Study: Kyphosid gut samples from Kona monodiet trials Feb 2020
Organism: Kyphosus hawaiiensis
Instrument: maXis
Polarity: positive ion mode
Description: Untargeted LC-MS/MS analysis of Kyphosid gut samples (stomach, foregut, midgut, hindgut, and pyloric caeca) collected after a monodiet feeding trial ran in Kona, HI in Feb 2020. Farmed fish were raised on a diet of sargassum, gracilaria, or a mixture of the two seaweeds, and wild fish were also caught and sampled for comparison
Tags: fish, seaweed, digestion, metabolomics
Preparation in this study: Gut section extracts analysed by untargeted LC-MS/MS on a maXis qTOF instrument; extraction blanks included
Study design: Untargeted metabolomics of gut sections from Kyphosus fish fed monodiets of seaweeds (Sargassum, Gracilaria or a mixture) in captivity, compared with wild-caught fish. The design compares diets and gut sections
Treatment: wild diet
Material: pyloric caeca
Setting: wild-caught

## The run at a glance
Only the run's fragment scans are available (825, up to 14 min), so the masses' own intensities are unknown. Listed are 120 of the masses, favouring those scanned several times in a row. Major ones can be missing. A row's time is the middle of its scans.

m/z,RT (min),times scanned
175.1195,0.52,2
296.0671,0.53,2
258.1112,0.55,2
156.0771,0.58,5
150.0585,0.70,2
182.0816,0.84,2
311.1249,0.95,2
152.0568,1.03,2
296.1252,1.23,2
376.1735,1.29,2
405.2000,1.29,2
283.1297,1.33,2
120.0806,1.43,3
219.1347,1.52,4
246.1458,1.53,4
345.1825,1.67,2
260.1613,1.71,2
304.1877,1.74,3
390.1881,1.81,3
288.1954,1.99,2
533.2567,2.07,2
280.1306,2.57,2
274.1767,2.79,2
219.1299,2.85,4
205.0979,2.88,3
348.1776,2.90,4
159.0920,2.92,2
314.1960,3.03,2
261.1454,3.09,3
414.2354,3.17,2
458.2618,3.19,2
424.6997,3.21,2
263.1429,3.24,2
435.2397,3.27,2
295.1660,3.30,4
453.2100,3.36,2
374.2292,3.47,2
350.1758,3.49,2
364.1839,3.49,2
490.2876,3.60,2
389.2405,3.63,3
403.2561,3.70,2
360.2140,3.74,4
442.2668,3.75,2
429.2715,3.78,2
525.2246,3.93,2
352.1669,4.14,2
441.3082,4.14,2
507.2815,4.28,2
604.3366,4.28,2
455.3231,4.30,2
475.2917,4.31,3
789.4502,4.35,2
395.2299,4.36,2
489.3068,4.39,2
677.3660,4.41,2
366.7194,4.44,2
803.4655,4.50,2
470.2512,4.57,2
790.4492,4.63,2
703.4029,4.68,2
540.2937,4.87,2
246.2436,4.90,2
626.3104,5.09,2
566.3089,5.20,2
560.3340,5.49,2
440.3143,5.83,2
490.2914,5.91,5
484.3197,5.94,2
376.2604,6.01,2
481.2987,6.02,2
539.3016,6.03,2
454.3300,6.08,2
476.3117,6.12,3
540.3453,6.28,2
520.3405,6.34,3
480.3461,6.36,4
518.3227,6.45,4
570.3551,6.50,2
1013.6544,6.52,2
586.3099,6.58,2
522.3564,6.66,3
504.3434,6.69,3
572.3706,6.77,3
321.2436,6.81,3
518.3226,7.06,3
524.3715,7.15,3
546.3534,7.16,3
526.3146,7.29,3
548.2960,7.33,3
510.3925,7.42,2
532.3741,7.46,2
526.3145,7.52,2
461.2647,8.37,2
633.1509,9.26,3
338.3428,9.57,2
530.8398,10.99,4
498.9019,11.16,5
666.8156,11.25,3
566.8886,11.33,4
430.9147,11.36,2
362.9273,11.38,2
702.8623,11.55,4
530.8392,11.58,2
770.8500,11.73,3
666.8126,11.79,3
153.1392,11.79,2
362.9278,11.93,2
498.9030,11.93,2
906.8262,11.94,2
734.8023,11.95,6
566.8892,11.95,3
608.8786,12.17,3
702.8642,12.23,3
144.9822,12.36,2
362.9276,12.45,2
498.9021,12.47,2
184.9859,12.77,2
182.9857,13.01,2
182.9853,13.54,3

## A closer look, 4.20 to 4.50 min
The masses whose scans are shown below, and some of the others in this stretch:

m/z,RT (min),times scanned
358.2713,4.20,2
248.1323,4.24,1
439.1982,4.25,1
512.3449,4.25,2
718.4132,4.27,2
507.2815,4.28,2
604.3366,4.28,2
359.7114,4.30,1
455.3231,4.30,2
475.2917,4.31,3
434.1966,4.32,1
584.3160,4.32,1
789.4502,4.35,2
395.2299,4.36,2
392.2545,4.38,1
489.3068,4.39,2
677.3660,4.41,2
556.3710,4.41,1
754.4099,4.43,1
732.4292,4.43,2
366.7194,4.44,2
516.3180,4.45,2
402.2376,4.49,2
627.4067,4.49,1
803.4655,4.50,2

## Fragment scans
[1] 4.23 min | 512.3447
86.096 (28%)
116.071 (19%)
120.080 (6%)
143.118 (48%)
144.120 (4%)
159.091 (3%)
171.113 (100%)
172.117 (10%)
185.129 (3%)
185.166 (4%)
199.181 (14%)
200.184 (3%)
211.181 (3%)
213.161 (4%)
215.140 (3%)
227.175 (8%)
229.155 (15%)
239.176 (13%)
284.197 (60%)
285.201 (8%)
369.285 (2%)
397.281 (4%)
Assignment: Fragments: 171.113 C8H15N2O2+, 143.118 C7H15N2O+. C25H46N5O6+; most likely C25H45N5O6 as [M+H]+. No structure assigned.

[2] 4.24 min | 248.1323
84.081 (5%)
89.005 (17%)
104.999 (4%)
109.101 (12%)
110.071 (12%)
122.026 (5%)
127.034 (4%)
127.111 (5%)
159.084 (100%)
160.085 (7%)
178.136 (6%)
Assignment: Fragments with one fitting formula: 109.101 C8H13+. No confident formula. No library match.

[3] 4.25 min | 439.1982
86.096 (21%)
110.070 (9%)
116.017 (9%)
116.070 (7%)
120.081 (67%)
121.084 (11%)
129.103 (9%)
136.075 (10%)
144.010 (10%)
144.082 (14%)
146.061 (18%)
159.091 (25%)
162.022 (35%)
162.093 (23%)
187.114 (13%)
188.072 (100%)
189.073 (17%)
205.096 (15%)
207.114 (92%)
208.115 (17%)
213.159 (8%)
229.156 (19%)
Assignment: Tentative composition C23H27N4O5+.

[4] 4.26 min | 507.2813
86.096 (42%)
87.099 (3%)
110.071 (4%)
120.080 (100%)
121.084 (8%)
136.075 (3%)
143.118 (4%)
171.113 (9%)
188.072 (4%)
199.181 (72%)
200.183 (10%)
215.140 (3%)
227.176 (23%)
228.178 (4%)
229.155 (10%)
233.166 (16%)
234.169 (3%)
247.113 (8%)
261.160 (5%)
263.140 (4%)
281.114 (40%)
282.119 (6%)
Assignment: C25H39N4O7+; most likely C25H38N4O7 as [M+H]+. No structure assigned. A better scan would help confirm this.

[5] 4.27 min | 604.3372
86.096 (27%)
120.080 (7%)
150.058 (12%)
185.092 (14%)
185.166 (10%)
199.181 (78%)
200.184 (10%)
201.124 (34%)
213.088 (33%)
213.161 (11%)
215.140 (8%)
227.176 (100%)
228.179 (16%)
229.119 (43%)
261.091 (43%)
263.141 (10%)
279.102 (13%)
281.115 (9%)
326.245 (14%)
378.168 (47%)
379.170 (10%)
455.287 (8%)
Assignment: Tentative composition C27H50N5O8S+.

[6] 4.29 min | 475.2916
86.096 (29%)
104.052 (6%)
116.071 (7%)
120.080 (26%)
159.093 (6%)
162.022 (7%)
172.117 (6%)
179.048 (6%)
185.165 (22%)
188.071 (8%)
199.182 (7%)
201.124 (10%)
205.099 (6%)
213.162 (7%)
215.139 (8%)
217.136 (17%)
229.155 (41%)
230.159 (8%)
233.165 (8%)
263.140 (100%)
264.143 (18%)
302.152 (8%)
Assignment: Tentative composition C25H39N4O5+.

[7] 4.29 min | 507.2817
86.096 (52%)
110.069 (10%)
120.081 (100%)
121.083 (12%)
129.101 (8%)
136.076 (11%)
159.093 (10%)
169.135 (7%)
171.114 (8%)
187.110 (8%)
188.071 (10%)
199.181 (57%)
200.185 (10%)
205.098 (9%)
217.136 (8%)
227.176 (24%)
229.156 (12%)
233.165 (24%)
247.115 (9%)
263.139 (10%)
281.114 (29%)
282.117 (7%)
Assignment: C25H39N4O7+; most likely C25H38N4O7 as [M+H]+. No structure assigned. A better scan would help confirm this.
Structure candidates for C25H38N4O7 [M+H]+, most likely first: 0.07 CC(C)CC(NC(=O)C(NC(=O)C(N)CCC(=O)O)C(C)C)C(=O)NC(Cc1ccccc1)C(=O)O; 0.04 CC(C)CC(NC(=O)C(N)CC(=O)O)C(=O)NC(CC(C)C)C(=O)NC(Cc1ccccc1)C(=O)O (in silico); 0.89 not listed

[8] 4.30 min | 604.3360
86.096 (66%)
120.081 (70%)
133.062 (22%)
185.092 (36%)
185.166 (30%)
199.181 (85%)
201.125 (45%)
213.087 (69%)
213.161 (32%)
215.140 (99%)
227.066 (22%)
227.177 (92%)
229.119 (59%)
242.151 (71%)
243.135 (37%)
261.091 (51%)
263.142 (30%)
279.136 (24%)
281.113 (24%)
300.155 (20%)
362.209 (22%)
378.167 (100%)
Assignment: Tentative composition C27H50N5O8S+. A better scan would help confirm this.

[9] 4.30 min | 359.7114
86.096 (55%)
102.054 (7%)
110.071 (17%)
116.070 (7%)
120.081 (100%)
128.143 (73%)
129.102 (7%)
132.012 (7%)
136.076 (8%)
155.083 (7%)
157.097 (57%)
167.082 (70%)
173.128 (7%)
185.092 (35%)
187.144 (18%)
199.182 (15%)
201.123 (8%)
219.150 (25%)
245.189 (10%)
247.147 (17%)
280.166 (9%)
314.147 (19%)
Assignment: Fragments with one fitting formula: 136.076 C8H10NO+, 128.143 C8H18N+, 120.081 C8H10N+, 116.070 C5H10NO2+, 86.096 C5H12N+. Commonly read as 120.081 (phenylalanine immonium), 86.096 (leucine or isoleucine immonium), though other structures fit. No confident formula. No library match.

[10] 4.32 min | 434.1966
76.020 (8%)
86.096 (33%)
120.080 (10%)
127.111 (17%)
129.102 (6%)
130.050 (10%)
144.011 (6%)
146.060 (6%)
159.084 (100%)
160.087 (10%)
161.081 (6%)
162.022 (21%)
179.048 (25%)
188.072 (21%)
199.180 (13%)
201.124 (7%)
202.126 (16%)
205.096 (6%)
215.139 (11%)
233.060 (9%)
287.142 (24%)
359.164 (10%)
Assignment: Losses from the precursor: C2H5NO2 to 359.164. C18H32N3O7S+; most likely C18H31N3O7S as [M+H]+. No structure assigned. A better scan would help confirm this.
Structure candidates for C18H31N3O7S [M+H]+, most likely first: 0.14 CSCCC(NC(C)=O)C(=O)NC(CCC(=O)O)C(=O)NC(CC(C)C)C(=O)O (in silico); 0.03 CCC(C)C(NC(=O)C(CCC(=O)O)NC(=O)C(CCSC)NC(C)=O)C(=O)O (in silico); 0.83 not listed

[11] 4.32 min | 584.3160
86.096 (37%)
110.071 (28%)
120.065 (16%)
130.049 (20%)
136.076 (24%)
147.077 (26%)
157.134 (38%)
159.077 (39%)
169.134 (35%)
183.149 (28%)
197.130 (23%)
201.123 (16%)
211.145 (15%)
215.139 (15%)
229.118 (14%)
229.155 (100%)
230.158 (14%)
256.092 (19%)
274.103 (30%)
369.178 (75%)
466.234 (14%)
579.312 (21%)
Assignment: Fragments with one fitting formula: 169.134 C9H17N2O+, 157.134 C8H17N2O+, 136.076 C8H10NO+, 130.049 C5H8NO3+, 86.096 C5H12N+. Commonly read as 136.076 (tyrosine immonium), 86.096 (leucine or isoleucine immonium), though other structures fit. No confident formula. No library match.

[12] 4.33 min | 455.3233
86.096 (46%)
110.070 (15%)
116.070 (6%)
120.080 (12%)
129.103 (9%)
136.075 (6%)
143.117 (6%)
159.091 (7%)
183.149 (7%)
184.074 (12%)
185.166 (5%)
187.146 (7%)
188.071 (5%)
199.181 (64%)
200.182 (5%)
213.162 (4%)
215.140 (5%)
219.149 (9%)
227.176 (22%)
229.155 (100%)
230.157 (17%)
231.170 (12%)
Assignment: The ion is C23H43N4O5+. Class: Polypeptides.

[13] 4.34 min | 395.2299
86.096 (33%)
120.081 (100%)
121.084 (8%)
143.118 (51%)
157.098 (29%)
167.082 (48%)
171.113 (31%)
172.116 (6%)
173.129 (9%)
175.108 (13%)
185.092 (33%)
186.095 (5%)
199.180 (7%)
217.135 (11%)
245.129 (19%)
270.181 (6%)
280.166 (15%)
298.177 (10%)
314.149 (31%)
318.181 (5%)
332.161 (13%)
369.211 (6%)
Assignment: Fragments with one fitting formula: 120.081 C8H10N+, 86.096 C5H12N+. Commonly read as 120.081 (phenylalanine immonium), 86.096 (leucine or isoleucine immonium), though other structures fit. Tentative formulas, best first: C19H31N4O5+, score 0.12. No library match.

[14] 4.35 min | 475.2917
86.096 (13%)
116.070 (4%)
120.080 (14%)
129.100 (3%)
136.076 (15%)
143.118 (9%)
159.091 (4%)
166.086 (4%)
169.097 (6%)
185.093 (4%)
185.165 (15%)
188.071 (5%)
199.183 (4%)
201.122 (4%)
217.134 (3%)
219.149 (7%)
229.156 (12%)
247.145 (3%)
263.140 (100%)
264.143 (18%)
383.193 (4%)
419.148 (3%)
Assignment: C25H39N4O5+; most likely C25H38N4O5 as [M+H]+. No structure assigned. Class: Polypeptides.

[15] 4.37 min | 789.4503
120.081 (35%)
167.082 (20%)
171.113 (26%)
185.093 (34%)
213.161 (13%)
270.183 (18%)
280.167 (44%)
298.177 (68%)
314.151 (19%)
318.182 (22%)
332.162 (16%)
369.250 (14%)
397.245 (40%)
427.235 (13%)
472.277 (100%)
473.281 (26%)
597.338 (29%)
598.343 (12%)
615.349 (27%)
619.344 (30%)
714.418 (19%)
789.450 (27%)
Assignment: C38H61N8O10+; most likely C38H60N8O10 as [M+H]+. No structure assigned.

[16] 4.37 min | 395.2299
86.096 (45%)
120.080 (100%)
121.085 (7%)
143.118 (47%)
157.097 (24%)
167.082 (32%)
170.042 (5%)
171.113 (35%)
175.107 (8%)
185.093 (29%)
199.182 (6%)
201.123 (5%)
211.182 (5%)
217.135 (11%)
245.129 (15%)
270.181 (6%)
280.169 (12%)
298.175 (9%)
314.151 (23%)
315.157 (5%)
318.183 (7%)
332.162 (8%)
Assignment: Fragments with one fitting formula: 143.118 C7H15N2O+, 120.080 C8H10N+, 86.096 C5H12N+. Commonly read as 120.080 (phenylalanine immonium), 86.096 (leucine or isoleucine immonium), though other structures fit. Tentative formulas, best first: C19H31N4O5+, score 0.09. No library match.

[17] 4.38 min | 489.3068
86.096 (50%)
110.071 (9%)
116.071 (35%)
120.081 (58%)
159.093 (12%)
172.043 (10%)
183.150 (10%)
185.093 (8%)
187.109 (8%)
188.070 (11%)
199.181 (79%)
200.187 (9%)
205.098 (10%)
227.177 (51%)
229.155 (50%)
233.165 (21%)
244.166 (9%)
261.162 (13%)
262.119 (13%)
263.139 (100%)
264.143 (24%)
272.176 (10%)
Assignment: C26H41N4O5+; most likely C26H40N4O5 as [M+H]+. No structure assigned. Class: Polypeptides.
Structure candidates for C26H40N4O5 [M+H]+, most likely first: 0.07 CCC(C)C(NC(=O)C(N)CC(C)C)C(=O)NC(Cc1ccccc1)C(=O)N1CCCC1C(=O)O (in silico); 0.07 CC(C)CC(N)C(=O)NC(CC(C)C)C(=O)NC(Cc1ccccc1)C(=O)N1CCCC1C(=O)O (in silico); 0.86 not listed

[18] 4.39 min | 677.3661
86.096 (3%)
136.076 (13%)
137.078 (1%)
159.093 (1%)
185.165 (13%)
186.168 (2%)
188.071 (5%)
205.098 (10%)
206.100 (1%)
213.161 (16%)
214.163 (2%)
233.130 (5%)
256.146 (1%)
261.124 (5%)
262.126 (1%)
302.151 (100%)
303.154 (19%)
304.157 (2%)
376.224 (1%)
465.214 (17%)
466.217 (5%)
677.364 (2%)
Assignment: C36H49N6O7+; most likely C36H48N6O7 as [M+H]+. No structure assigned.
Structure candidates for C36H48N6O7 [M+H]+, most likely first: 0.20 CCC(C)C(N)C(=O)NC(C(=O)NC(Cc1ccc(O)cc1)C(=O)N1CCCC1C(=O)NC(Cc1c[nH]c2ccccc12)C(=O)O)C(C)C; 0.13 CCC(C)C(NC(=O)C(N)C(C)C)C(=O)NC(Cc1ccc(O)cc1)C(=O)N1CCCC1C(=O)NC(Cc1c[nH]c2ccccc12)C(=O)O (in silico); 0.67 not listed

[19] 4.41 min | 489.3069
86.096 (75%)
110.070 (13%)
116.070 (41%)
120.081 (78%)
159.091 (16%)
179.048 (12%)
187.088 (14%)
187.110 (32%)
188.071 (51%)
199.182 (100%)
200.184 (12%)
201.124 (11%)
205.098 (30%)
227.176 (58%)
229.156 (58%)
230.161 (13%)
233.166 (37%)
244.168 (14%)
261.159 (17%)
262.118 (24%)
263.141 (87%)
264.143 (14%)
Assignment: Assigned product ions: 227.176 C12H23N2O2+, 120.081 C8H10N+, 86.096 C5H12N+. C26H41N4O5+; most likely C26H40N4O5 as [M+H]+. No structure assigned. Class: Polypeptides.
Structure candidates for C26H40N4O5 [M+H]+, most likely first: 0.07 CCC(C)C(NC(=O)C(N)CC(C)C)C(=O)NC(Cc1ccccc1)C(=O)N1CCCC1C(=O)O (in silico); 0.07 CC(C)CC(N)C(=O)NC(CC(C)C)C(=O)NC(Cc1ccccc1)C(=O)N1CCCC1C(=O)O (in silico); 0.86 not listed

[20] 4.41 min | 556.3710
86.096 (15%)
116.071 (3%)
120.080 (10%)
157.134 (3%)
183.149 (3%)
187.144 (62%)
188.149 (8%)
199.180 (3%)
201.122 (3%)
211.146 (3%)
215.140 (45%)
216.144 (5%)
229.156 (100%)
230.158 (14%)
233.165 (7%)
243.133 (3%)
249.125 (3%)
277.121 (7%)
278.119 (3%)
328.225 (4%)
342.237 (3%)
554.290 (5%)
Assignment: C27H50N5O7+; most likely C27H49N5O7 as [M+H]+. No structure assigned. Class: Polypeptides.

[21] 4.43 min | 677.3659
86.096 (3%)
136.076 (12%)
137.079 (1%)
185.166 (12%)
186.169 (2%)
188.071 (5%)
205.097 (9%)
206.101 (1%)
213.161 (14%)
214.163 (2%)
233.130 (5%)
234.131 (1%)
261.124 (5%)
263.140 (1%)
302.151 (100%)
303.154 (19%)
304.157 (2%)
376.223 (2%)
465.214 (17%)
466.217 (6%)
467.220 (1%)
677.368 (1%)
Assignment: C36H49N6O7+; most likely C36H48N6O7 as [M+H]+. No structure assigned. Class: Polypeptides.
Structure candidates for C36H48N6O7 [M+H]+, most likely first: 0.20 CCC(C)C(N)C(=O)NC(C(=O)NC(Cc1ccc(O)cc1)C(=O)N1CCCC1C(=O)NC(Cc1c[nH]c2ccccc12)C(=O)O)C(C)C; 0.13 CCC(C)C(NC(=O)C(N)C(C)C)C(=O)NC(Cc1ccc(O)cc1)C(=O)N1CCCC1C(=O)NC(Cc1c[nH]c2ccccc12)C(=O)O (in silico); 0.67 not listed

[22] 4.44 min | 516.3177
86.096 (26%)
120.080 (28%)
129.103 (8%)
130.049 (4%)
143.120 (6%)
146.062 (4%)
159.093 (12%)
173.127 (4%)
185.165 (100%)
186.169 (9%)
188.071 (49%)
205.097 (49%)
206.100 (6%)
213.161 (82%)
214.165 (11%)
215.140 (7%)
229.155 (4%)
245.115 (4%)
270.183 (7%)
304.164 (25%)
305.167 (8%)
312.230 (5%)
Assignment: Fragments with one fitting formula: 129.103 C6H13N2O+, 120.080 C8H10N+, 86.096 C5H12N+. Commonly read as 120.080 (phenylalanine immonium), though other structures fit. No confident formula. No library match.

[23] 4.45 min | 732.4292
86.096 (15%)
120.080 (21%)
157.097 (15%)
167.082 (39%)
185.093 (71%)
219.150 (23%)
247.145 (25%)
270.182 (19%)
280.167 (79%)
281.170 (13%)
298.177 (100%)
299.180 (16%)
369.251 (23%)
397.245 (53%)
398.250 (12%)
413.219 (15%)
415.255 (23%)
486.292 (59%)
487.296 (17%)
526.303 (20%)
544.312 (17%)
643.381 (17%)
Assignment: Assigned ions: 415.255 C19H35N4O6+, 298.177 C15H20N7+, 167.082 C8H11N2O2+. Tentative composition C36H58N7O9+.

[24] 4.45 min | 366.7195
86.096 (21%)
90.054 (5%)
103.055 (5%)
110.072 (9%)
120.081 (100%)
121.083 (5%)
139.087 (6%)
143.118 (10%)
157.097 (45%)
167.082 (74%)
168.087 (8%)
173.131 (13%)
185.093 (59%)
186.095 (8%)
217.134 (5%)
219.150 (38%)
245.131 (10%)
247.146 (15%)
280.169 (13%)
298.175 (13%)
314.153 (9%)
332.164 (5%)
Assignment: Fragments with one fitting formula: 143.118 C7H15N2O+, 139.087 C7H11N2O+, 120.081 C8H10N+, 86.096 C5H12N+. Commonly read as 120.081 (phenylalanine immonium), 86.096 (leucine or isoleucine immonium), though other structures fit. No confident formula. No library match.

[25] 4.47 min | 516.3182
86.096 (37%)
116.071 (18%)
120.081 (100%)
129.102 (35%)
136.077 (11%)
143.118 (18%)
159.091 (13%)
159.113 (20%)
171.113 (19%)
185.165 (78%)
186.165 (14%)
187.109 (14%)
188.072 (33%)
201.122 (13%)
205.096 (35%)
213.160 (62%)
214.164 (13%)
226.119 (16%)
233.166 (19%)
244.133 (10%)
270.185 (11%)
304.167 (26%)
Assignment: Fragments with one fitting formula: 159.091 C10H11N2+, 143.118 C7H15N2O+, 120.081 C8H10N+, 116.071 C5H10NO2+, 86.096 C5H12N+. Commonly read as 120.081 (phenylalanine immonium), 86.096 (leucine or isoleucine immonium), though other structures fit. No confident formula. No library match.

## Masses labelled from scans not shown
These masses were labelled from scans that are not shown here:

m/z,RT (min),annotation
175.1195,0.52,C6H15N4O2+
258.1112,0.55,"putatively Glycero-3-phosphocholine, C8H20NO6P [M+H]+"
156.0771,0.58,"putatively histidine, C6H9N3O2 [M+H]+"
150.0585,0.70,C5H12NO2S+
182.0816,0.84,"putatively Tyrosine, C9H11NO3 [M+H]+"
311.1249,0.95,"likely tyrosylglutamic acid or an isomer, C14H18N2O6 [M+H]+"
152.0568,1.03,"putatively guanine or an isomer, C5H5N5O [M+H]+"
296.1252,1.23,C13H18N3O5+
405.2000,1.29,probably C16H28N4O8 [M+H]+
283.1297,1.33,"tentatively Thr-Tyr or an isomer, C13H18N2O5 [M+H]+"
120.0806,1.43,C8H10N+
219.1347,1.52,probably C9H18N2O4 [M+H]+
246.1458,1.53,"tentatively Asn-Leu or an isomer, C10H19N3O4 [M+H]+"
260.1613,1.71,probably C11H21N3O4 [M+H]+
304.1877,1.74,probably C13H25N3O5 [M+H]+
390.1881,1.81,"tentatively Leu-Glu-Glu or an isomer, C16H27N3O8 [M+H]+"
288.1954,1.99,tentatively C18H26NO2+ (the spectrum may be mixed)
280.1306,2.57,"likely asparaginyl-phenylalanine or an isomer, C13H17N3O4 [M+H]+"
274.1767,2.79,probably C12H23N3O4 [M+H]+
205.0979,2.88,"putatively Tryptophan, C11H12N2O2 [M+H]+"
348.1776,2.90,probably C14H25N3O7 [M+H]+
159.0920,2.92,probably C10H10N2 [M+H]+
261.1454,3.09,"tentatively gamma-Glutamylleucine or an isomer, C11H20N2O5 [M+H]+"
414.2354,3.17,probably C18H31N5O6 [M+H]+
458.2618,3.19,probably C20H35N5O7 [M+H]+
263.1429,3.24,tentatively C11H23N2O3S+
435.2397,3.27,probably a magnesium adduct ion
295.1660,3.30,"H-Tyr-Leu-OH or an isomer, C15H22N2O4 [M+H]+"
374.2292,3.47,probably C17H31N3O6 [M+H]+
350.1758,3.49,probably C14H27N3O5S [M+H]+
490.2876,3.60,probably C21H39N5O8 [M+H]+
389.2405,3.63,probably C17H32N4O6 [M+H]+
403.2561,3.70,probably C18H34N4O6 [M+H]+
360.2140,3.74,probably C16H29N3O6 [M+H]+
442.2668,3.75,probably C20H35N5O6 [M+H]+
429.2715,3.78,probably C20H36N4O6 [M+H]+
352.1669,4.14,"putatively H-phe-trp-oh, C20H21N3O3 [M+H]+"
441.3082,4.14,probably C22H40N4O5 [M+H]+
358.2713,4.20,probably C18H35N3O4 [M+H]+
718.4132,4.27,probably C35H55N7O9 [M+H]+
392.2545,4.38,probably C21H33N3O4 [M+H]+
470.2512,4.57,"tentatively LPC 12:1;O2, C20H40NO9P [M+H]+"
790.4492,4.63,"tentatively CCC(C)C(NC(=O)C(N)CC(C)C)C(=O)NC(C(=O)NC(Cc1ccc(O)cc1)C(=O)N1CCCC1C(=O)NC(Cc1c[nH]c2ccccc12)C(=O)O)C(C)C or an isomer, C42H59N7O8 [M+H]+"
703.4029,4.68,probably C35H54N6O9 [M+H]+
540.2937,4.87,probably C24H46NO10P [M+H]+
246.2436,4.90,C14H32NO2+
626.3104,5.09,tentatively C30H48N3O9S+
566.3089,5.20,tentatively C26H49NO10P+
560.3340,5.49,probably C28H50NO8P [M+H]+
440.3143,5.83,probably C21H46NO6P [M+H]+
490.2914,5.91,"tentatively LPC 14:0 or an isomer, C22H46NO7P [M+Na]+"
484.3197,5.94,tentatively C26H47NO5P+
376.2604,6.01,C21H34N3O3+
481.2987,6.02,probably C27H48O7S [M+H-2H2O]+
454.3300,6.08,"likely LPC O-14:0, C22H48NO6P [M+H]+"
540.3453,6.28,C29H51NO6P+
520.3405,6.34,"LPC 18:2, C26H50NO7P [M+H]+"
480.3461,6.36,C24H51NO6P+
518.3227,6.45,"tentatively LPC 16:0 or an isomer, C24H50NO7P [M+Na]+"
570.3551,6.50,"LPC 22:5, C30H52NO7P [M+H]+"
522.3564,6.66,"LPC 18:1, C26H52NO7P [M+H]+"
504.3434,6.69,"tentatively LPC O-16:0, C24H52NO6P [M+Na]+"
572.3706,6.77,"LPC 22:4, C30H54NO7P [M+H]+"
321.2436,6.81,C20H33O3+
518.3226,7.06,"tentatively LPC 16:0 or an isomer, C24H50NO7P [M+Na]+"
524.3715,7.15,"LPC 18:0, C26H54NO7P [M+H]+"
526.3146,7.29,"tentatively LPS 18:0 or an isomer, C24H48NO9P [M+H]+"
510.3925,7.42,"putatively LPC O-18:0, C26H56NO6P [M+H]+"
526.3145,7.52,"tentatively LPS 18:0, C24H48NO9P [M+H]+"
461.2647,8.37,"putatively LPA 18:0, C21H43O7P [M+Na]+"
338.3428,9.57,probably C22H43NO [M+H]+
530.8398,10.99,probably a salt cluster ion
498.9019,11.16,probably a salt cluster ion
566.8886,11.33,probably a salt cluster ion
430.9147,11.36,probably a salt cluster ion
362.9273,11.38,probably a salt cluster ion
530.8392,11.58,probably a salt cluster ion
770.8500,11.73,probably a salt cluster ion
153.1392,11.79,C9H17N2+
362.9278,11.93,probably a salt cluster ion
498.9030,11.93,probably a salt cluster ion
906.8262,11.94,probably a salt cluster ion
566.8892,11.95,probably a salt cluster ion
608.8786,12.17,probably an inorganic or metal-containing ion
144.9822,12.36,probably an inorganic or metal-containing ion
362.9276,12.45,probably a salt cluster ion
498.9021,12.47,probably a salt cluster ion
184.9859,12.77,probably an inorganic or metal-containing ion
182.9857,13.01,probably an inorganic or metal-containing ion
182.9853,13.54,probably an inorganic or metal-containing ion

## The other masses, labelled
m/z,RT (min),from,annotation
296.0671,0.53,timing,probably [M+K]+ of the molecule that gives 258.1112 (putatively Glycero-3-phosphocholine)
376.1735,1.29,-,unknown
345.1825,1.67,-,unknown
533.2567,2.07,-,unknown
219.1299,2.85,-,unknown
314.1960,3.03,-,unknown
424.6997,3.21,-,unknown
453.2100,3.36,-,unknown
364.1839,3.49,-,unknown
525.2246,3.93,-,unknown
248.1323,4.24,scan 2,unknown
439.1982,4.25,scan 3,tentatively C23H27N4O5+
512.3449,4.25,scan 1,probably C25H45N5O6 [M+H]+
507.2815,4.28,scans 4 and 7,probably C25H38N4O7 [M+H]+
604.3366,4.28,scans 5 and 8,tentatively C27H50N5O8S+
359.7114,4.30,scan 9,unknown
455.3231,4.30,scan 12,C23H43N4O5+
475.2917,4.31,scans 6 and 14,probably C25H38N4O5 [M+H]+
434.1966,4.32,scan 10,probably C18H31N3O7S [M+H]+
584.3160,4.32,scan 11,unknown
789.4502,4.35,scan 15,probably C38H60N8O10 [M+H]+
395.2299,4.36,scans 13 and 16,unknown
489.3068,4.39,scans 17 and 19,probably C26H40N4O5 [M+H]+
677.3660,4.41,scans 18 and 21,probably C36H48N6O7 [M+H]+
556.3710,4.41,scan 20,probably C27H49N5O7 [M+H]+
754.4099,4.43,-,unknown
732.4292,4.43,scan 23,tentatively C36H58N7O9+
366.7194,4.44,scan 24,unknown
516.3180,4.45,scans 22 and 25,unknown
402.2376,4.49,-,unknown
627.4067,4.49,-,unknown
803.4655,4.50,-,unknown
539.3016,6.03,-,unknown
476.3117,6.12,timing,probably [M+Na]+ of the molecule that gives 454.3300 (likely LPC O-14:0)
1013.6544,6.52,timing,probably [2M+Na]+ of the molecule that gives 518.3227 (tentatively LPC 16:0 or an isomer)
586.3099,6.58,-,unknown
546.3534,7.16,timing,probably [M+Na]+ of the molecule that gives 524.3715 (LPC 18:0)
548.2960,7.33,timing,probably [M+Na]+ of the molecule that gives 526.3146 (tentatively LPS 18:0 or an isomer)
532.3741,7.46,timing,probably [M+Na]+ of the molecule that gives 510.3925 (putatively LPC O-18:0)
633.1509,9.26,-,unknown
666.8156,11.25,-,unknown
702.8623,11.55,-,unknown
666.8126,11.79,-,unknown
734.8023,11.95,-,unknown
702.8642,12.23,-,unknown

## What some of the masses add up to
- At 0.55 min, 2 masses probably come from one molecule, putatively Glycero-3-phosphocholine (C8H20NO6P): 258.1112 [M+H]+ and 296.0671 [M+K]+.
- At 6.08 min, 2 masses probably come from one molecule, likely LPC O-14:0 (C22H48NO6P): 454.3300 [M+H]+ and 476.3117 [M+Na]+.
- At 6.45 min, 2 masses probably come from one molecule, tentatively LPC 16:0 or an isomer (C24H50NO7P): 518.3227 [M+Na]+ and 1013.6544 [2M+Na]+.
- At 7.15 min, 2 masses probably come from one molecule, LPC 18:0 (C26H54NO7P): 524.3715 [M+H]+ and 546.3534 [M+Na]+.
- At 7.29 min, 2 masses probably come from one molecule, tentatively LPS 18:0 or an isomer (C24H48NO9P): 526.3146 [M+H]+ and 548.2960 [M+Na]+.
- At 7.42 min, 2 masses probably come from one molecule, putatively LPC O-18:0 (C26H56NO6P): 510.3925 [M+H]+ and 532.3741 [M+Na]+.